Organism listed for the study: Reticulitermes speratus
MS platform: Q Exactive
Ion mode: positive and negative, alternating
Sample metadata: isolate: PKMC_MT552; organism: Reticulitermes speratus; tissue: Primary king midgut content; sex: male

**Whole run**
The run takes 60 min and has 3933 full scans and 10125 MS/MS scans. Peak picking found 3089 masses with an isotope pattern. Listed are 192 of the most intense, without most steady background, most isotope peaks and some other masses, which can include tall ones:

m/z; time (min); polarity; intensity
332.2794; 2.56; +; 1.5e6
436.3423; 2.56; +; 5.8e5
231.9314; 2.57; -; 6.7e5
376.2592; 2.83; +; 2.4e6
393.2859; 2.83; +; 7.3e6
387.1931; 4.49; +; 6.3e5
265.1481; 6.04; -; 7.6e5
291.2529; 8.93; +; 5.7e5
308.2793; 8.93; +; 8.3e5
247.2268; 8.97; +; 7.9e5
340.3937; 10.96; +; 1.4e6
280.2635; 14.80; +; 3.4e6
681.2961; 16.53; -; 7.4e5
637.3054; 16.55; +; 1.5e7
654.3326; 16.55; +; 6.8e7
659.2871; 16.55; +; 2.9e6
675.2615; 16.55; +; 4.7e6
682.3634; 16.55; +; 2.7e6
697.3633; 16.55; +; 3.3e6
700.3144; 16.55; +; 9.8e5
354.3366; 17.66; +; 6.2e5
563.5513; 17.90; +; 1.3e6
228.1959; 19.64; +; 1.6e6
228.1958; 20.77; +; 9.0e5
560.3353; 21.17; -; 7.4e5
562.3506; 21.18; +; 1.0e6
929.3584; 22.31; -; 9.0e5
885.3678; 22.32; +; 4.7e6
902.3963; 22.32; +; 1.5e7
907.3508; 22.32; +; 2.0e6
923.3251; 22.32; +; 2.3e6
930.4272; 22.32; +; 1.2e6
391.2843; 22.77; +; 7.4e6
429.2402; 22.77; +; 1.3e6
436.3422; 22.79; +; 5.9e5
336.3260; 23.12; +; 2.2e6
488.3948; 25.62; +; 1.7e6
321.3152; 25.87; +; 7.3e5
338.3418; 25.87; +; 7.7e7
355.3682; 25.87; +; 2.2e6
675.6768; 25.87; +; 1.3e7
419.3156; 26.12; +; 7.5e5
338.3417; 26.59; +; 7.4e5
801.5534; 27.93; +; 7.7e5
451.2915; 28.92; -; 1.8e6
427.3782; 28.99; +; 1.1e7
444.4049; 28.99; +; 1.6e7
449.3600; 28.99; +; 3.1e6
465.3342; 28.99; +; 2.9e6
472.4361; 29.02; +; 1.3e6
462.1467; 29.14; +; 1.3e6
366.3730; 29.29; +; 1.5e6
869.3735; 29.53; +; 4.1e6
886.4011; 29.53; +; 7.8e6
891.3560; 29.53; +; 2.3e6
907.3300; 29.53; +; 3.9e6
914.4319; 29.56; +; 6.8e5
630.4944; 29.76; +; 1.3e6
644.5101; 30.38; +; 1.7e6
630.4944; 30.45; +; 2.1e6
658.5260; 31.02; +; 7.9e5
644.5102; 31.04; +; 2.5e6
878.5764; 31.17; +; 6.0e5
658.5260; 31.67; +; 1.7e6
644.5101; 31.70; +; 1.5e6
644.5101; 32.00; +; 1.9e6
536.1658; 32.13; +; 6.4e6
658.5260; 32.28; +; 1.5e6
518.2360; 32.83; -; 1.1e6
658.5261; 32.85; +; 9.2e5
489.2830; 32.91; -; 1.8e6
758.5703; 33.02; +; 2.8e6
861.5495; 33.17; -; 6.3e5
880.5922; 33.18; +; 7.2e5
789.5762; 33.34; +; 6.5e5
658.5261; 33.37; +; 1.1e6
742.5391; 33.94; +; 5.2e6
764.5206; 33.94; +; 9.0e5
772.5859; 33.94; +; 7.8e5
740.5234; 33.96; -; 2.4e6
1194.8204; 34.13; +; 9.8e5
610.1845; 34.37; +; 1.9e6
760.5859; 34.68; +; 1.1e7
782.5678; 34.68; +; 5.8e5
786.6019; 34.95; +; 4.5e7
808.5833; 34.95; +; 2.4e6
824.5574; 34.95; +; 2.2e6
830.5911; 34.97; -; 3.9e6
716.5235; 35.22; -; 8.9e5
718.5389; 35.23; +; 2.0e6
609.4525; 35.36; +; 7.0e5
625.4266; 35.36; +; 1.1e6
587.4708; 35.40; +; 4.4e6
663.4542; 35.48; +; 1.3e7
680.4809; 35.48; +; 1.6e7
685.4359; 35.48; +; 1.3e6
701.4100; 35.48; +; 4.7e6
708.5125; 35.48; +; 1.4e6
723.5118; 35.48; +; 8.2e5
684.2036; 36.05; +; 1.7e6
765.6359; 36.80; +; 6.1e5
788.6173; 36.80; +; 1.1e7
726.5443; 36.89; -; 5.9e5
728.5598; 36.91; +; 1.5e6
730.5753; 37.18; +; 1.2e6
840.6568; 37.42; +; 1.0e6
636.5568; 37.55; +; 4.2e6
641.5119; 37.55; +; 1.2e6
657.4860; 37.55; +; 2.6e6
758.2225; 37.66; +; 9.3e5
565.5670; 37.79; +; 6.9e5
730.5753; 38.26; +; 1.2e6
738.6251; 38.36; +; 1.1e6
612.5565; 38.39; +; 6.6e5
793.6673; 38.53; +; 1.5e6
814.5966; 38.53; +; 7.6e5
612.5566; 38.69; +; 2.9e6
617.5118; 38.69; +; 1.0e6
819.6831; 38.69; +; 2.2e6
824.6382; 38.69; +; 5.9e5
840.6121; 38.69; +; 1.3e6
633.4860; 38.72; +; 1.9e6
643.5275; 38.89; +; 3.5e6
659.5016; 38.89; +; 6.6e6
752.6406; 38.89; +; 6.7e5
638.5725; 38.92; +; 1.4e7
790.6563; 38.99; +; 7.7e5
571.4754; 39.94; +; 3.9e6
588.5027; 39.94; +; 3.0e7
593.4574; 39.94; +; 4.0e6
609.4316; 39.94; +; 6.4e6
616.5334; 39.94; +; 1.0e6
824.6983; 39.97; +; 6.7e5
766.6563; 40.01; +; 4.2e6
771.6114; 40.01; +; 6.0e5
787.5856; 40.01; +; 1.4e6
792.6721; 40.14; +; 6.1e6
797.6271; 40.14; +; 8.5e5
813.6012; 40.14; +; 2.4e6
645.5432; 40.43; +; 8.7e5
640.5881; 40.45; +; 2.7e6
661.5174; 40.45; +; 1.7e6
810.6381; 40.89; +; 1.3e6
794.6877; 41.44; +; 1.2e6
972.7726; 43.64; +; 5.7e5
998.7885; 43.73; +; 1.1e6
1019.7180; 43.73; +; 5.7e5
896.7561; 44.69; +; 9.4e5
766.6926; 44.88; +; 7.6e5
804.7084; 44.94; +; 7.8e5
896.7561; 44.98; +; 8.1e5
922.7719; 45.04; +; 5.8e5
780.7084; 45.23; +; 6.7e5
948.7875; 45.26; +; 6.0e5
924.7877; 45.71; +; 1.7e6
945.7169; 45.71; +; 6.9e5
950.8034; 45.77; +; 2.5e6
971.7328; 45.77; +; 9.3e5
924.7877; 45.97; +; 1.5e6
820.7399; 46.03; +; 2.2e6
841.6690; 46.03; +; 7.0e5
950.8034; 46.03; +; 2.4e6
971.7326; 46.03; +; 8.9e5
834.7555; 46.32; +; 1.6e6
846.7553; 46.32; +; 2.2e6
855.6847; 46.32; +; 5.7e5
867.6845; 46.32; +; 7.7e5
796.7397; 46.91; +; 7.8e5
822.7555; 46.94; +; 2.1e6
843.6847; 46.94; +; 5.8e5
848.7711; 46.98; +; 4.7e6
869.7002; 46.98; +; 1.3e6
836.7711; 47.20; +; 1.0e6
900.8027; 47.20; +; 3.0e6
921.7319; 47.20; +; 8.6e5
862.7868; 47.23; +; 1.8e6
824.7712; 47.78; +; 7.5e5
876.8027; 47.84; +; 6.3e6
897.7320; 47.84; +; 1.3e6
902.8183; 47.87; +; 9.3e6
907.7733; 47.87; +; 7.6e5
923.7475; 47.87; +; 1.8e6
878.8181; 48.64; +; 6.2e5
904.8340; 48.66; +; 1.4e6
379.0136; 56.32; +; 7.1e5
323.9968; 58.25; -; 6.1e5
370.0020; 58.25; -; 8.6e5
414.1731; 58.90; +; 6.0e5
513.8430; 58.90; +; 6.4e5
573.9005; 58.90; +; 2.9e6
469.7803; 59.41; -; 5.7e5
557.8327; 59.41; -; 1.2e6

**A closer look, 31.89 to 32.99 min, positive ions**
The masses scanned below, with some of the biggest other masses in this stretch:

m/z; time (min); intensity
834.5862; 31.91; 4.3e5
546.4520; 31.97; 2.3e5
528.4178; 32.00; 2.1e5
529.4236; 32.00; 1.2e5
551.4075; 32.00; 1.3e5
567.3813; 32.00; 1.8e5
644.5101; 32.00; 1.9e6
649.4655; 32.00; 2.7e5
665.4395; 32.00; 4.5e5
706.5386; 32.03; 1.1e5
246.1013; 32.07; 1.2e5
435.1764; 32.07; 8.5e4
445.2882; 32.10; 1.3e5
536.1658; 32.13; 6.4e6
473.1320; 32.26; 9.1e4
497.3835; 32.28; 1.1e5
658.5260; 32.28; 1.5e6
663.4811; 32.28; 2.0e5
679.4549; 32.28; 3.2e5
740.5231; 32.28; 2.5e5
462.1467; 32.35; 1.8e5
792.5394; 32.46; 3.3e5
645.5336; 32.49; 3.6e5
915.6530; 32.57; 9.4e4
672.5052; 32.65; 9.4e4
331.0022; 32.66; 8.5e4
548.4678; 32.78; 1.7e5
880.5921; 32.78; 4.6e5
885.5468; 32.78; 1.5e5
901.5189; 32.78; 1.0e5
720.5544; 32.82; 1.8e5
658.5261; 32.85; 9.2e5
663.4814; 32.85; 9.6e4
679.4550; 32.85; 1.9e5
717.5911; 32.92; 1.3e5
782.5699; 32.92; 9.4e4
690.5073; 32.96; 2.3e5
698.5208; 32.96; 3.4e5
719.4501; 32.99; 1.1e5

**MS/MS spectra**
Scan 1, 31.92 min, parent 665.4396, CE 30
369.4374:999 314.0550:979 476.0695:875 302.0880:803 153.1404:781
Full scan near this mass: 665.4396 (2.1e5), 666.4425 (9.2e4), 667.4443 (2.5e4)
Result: Ion formula probably C36H66KO8+. Another ion of the same compound would help confirm this. Some main peaks are unassigned, so the spectrum may be mixed.

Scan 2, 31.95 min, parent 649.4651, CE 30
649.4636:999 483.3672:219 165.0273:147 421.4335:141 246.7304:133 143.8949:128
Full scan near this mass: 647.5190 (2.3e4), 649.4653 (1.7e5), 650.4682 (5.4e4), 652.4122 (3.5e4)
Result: Comes out with scan 1, and the two masses fit one molecule, C36H66O8, as [M+K]+ there and [M+Na]+ here. So this ion is probably C36H66NaO8+.

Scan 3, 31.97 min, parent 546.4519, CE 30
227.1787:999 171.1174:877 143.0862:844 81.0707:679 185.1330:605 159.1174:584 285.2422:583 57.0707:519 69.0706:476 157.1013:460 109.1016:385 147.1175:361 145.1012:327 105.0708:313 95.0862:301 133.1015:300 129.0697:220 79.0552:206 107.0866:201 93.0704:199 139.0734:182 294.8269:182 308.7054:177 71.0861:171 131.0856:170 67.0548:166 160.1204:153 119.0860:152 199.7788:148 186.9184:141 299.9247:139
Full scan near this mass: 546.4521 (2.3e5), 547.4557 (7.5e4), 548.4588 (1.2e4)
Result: No annotation.

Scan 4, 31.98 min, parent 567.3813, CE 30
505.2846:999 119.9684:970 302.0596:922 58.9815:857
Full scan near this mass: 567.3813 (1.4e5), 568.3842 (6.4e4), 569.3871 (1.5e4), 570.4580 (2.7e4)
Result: Ion formula probably C34H56KO4+. Another ion of the same compound would help confirm this. Some main peaks are unassigned, so the spectrum may be mixed.

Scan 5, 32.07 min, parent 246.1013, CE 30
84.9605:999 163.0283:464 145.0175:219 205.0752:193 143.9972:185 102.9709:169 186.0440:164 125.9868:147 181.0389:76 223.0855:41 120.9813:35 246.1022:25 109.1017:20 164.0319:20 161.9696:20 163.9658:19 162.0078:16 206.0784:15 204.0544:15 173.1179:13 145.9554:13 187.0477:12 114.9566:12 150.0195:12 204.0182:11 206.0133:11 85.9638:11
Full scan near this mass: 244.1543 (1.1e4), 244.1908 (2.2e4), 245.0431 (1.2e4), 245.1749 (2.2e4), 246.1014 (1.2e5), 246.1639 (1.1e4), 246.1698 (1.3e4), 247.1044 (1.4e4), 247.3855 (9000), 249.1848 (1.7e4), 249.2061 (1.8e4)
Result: Likely calcium adduct ion: CaC9H20NO4+.

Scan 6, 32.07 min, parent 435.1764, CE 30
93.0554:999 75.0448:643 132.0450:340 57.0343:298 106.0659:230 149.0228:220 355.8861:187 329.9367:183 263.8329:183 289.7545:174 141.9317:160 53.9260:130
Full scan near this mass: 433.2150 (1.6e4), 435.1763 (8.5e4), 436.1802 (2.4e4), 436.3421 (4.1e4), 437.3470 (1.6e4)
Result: Ion formula probably C21H27N2O8+.
Peaks: 57.0343 = C3H5O+ | 75.0448 = C3H7O2+ | 93.0554 = C3H9O3+ | 106.0659 = C7H8N+ | 132.0450 = C8H6NO+ | 149.0228 = C8H5O3+
Ranked candidates for C21H26N2O8 [M+H]+: 0.18 O=C(Nc1ccc(Cc2ccc(NC(=O)OCC(O)CO)cc2)cc1)OCC(O)CO (in silico) | 0.82 none of these

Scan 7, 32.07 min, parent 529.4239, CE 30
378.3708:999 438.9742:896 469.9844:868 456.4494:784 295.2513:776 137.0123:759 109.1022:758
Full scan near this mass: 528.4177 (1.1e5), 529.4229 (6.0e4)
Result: Ion formula probably C34H57O4+. This scan alone may not settle the call. Some main peaks are unassigned, so the spectrum may be mixed.

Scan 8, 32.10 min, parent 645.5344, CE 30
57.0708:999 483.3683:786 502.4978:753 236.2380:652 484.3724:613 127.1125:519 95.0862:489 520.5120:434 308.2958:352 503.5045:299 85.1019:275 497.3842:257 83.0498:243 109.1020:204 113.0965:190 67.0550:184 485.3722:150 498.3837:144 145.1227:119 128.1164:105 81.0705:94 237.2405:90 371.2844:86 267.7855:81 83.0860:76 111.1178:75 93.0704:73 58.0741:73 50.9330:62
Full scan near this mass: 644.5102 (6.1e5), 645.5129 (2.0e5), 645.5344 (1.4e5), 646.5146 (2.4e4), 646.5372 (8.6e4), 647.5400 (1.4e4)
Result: Ion formula probably C36H74N2O5P+. Another ion of the same compound would help confirm this. The spectrum may be mixed.
Peaks: 57.0708 = C4H9+ | 67.0550 = C5H7+ | 81.0705 = C6H9+ | 83.0498 = C5H7O+ | 83.0860 = C6H11+ | 85.1019 = C6H13+ | 93.0704 = C7H9+ | 95.0862 = C7H11+ | 109.1020 = C8H13+ | 111.1178 = C8H15+ | 113.0965 = C7H13O+ | 127.1125 = C8H15O+ | 145.1227 = C8H17O2+ | 236.2380 = C16H30N+ | 308.2958 = C20H38NO+

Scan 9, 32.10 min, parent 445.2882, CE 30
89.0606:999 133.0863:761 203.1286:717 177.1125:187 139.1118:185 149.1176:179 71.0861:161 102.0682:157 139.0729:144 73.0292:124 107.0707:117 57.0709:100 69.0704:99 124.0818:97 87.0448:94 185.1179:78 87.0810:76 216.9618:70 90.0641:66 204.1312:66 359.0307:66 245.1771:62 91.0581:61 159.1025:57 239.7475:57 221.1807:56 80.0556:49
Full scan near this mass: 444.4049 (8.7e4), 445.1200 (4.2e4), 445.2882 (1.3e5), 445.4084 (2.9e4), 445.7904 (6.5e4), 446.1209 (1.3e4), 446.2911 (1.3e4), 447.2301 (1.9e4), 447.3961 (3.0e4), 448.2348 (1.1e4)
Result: No confident match or formula. The spectrum may be mixed.

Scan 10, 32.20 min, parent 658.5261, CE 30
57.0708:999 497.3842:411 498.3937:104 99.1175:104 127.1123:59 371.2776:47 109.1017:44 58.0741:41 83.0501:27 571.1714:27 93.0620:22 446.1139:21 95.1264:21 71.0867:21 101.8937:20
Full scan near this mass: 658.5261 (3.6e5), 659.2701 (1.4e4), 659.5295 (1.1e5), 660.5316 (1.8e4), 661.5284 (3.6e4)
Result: Tentatively CCCCC(CC)C(=O)OCC(COC(=O)C(CC)CCCC)(COC(=O)C(CC)CCCC)COC(=O)C(CC)CCCC or a related isomer (C37H68O8, [M+NH4]+). Class: Carboxylic acids and derivatives.
Peaks: 57.0708 = C4H9+ | 99.1175 = C7H15+ | 109.1017 = C8H13+ | 127.1123 = C8H15O+ | 497.3842 = C29H53O6+
Ranked candidates for C37H68O8 [M+NH4]+: 0.25 CCCCC(CC)C(=O)OCC(COC(=O)C(CC)CCCC)(COC(=O)C(CC)CCCC)COC(=O)C(CC)CCCC | 0.13 CCCC(CCC)C(=O)OCC(COC(=O)C(CCC)CCC)(COC(=O)C(CCC)CCC)COC(=O)C(CCC)CCC | 0.05 CC(C)C(C(=O)OCC(COC(=O)C(C(C)C)C(C)C)(COC(=O)C(C(C)C)C(C)C)COC(=O)C(C(C)C)C(C)C)C(C)C | 0.04 [3-octanoyloxy-2,2-bis(octanoyloxymethyl)propyl] octanoate, CCCCCCCC(=O)OCC(COC(=O)CCCCCCC)(COC(=O)CCCCCCC)COC(=O)CCCCCCC | 0.53 none of these

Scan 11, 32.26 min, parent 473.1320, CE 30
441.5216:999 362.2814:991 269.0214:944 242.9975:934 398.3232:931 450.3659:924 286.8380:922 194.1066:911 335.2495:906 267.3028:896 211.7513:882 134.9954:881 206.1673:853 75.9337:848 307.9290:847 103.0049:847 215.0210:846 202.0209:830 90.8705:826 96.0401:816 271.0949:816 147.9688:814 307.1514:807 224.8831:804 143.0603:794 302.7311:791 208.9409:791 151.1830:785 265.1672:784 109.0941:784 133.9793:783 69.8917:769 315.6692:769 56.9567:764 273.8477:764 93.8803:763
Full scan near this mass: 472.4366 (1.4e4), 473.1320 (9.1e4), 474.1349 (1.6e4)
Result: The ion is C21H26KN2O8+. Another ion of the same compound would help confirm this. Some main peaks are unassigned, so the spectrum may be mixed.

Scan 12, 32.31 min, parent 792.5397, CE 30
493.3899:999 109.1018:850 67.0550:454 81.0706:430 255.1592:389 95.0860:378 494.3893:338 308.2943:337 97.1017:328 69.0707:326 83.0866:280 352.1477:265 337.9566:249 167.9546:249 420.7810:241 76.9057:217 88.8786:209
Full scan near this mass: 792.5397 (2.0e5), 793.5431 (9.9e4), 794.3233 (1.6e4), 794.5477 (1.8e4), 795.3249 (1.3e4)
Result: Not annotated.

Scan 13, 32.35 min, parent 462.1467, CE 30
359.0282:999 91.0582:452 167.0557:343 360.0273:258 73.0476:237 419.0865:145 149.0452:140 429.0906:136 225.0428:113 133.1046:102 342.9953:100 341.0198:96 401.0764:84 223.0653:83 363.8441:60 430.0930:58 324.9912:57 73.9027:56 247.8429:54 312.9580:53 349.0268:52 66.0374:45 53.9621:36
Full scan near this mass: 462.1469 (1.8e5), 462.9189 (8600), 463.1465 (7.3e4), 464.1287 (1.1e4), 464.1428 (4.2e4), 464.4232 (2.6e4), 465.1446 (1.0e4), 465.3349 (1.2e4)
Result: Likely siloxane background ion.

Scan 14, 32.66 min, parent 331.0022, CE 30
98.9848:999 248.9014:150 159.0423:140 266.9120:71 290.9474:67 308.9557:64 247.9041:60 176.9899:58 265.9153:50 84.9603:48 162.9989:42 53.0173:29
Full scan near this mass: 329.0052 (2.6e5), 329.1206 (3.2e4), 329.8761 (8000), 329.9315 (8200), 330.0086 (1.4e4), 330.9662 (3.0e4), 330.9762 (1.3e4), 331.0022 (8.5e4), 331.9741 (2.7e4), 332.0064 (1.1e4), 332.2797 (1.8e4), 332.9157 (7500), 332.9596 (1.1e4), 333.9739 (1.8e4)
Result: Likely inorganic or metal-containing ion.

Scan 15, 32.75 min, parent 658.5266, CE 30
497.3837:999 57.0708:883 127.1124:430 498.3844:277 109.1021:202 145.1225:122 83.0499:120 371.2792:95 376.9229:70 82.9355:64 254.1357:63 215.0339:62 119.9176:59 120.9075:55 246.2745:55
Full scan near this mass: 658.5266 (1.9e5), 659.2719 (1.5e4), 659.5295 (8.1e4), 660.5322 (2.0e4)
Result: Tentatively CCCCC(CC)C(=O)OCC(COC(=O)C(CC)CCCC)(COC(=O)C(CC)CCCC)COC(=O)C(CC)CCCC or a related isomer (C37H68O8, [M+NH4]+).
Peaks: 57.0708 = C4H9+ | 83.0499 = C5H7O+ | 109.1021 = C8H13+ | 127.1124 = C8H15O+ | 145.1225 = C8H17O2+ | 371.2792 = C21H39O5+ | 497.3837 = C29H53O6+
Ranked candidates for C37H68O8 [M+NH4]+: 0.24 CCCCC(CC)C(=O)OCC(COC(=O)C(CC)CCCC)(COC(=O)C(CC)CCCC)COC(=O)C(CC)CCCC | 0.13 CCCC(CCC)C(=O)OCC(COC(=O)C(CCC)CCC)(COC(=O)C(CCC)CCC)COC(=O)C(CCC)CCC | 0.05 CC(C)C(C(=O)OCC(COC(=O)C(C(C)C)C(C)C)(COC(=O)C(C(C)C)C(C)C)COC(=O)C(C(C)C)C(C)C)C(C)C | 0.04 [3-octanoyloxy-2,2-bis(octanoyloxymethyl)propyl] octanoate, CCCCCCCC(=O)OCC(COC(=O)CCCCCCC)(COC(=O)CCCCCCC)COC(=O)CCCCCCC | 0.54 none of these

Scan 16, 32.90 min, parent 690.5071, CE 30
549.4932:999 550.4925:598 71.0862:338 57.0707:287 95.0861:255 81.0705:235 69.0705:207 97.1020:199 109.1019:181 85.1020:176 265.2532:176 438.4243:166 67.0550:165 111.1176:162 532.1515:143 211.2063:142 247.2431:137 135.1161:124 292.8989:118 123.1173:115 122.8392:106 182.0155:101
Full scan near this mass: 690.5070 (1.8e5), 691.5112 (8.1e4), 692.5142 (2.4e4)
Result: Ion formula probably C37H73NO8P+.
Peaks: 57.0707 = C4H9+ | 67.0550 = C5H7+ | 69.0705 = C5H9+ | 71.0862 = C5H11+ | 81.0705 = C6H9+ | 85.1020 = C6H13+ | 95.0861 = C7H11+ | 97.1020 = C7H13+ | 109.1019 = C8H13+ | 111.1176 = C8H15+ | 123.1173 = C9H15+ | 211.2063 = C14H27O+ | 247.2431 = C18H31+ | 265.2532 = C18H33O+

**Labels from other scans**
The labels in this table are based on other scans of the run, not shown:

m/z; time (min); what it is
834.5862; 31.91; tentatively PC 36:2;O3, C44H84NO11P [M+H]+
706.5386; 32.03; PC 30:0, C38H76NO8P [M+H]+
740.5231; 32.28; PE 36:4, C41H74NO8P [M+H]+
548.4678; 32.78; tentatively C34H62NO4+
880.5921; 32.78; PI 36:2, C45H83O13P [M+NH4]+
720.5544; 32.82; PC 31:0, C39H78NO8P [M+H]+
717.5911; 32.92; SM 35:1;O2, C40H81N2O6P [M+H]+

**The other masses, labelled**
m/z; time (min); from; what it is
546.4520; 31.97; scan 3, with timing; probably [M+NH4]+ of the molecule that gives 567.3813 (tentatively C34H56O4)
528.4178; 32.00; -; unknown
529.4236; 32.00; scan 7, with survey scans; probably an isotope peak of 528.4178, and not the ion that its scan alone suggests
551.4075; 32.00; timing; probably [M+Na]+ of the molecule that gives 567.3813 (tentatively C34H56O4)
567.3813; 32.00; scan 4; tentatively C34H56KO4+ (the spectrum may be mixed), which with 551.4075 and 546.4520 fits [M+K]+ of C34H56O4
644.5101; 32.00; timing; probably [M+NH4]+ of the molecule that gives 665.4395 (tentatively C36H66O8)
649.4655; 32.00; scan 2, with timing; probably [M+Na]+ of the molecule that gives 665.4395 (tentatively C36H66O8)
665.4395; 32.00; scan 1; tentatively C36H66KO8+ (the spectrum may be mixed), which with 649.4655 and 644.5101 fits [M+K]+ of C36H66O8
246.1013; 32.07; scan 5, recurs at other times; probably a calcium adduct ion (perhaps background, or a peak's tail)
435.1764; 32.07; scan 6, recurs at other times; tentatively C21H27N2O8+ (perhaps background, or a peak's tail)
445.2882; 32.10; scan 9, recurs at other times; unknown (perhaps background, or a peak's tail)
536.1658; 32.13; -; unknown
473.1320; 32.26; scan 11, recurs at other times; probably C21H26KN2O8+ (the spectrum may be mixed) (perhaps background, or a peak's tail)
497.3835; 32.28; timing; probably an in-source fragment of the molecule that gives 658.5260 (C37H68O8), usually a lab contaminant
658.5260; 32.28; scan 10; tentatively CCCCC(CC)C(=O)OCC(COC(=O)C(CC)CCCC)(COC(=O)C(CC)CCCC)COC(=O)C(CC)CCCC or an isomer, C37H68O8 [M+NH4]+, usually a lab contaminant
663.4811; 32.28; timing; probably [M+Na]+ of the molecule that gives 658.5260 (C37H68O8), usually a lab contaminant
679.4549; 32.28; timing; probably [M+K]+ of the molecule that gives 658.5260 (C37H68O8), usually a lab contaminant
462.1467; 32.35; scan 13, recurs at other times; probably a siloxane background ion (perhaps background, or a peak's tail)
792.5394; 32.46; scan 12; unknown
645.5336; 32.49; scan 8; tentatively C36H74N2O5P+ (the spectrum may be mixed)
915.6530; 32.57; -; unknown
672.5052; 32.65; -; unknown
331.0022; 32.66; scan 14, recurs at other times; probably an inorganic or metal-containing ion (perhaps background, or a peak's tail)
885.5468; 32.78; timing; probably [M+Na]+ of the molecule that gives 880.5921 (PI 36:2)
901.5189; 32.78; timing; probably [M+K]+ of the molecule that gives 880.5921 (PI 36:2)
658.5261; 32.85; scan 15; tentatively CCCCC(CC)C(=O)OCC(COC(=O)C(CC)CCCC)(COC(=O)C(CC)CCCC)COC(=O)C(CC)CCCC or an isomer, C37H68O8 [M+NH4]+, usually a lab contaminant
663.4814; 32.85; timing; probably [M+Na]+ of the molecule that gives 658.5261 (C37H68O8), usually a lab contaminant
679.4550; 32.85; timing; probably [M+K]+ of the molecule that gives 658.5261 (C37H68O8), usually a lab contaminant
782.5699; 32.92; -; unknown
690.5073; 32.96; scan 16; tentatively C37H73NO8P+
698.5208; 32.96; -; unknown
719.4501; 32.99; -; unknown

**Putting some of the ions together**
- At 32.00 min, 3 masses probably come from one molecule, C36H66O8: 665.4395 [M+K]+, 649.4655 [M+Na]+ and 644.5101 [M+NH4]+.
- At 32.00 min, 3 masses probably come from one molecule, C34H56O4: 567.3813 [M+K]+, 551.4075 [M+Na]+ and 546.4520 [M+NH4]+.
- At 32.28 min, 4 masses probably come from one molecule, tentatively CCCCC(CC)C(=O)OCC(COC(=O)C(CC)CCCC)(COC(=O)C(CC)CCCC)COC(=O)C(CC)CCCC or an isomer (C37H68O8), usually a lab contaminant: 658.5260 [M+NH4]+, 663.4811 [M+Na]+, 679.4549 [M+K]+ and 497.3835 fragment.
- At 32.78 min, 3 masses probably come from one molecule, PI 36:2 (C45H83O13P): 880.5921 [M+NH4]+, 885.5468 [M+Na]+ and 901.5189 [M+K]+.
- At 32.85 min, 3 masses probably come from one molecule, tentatively CCCCC(CC)C(=O)OCC(COC(=O)C(CC)CCCC)(COC(=O)C(CC)CCCC)COC(=O)C(CC)CCCC or an isomer (C37H68O8), usually a lab contaminant: 658.5261 [M+NH4]+, 663.4814 [M+Na]+ and 679.4550 [M+K]+.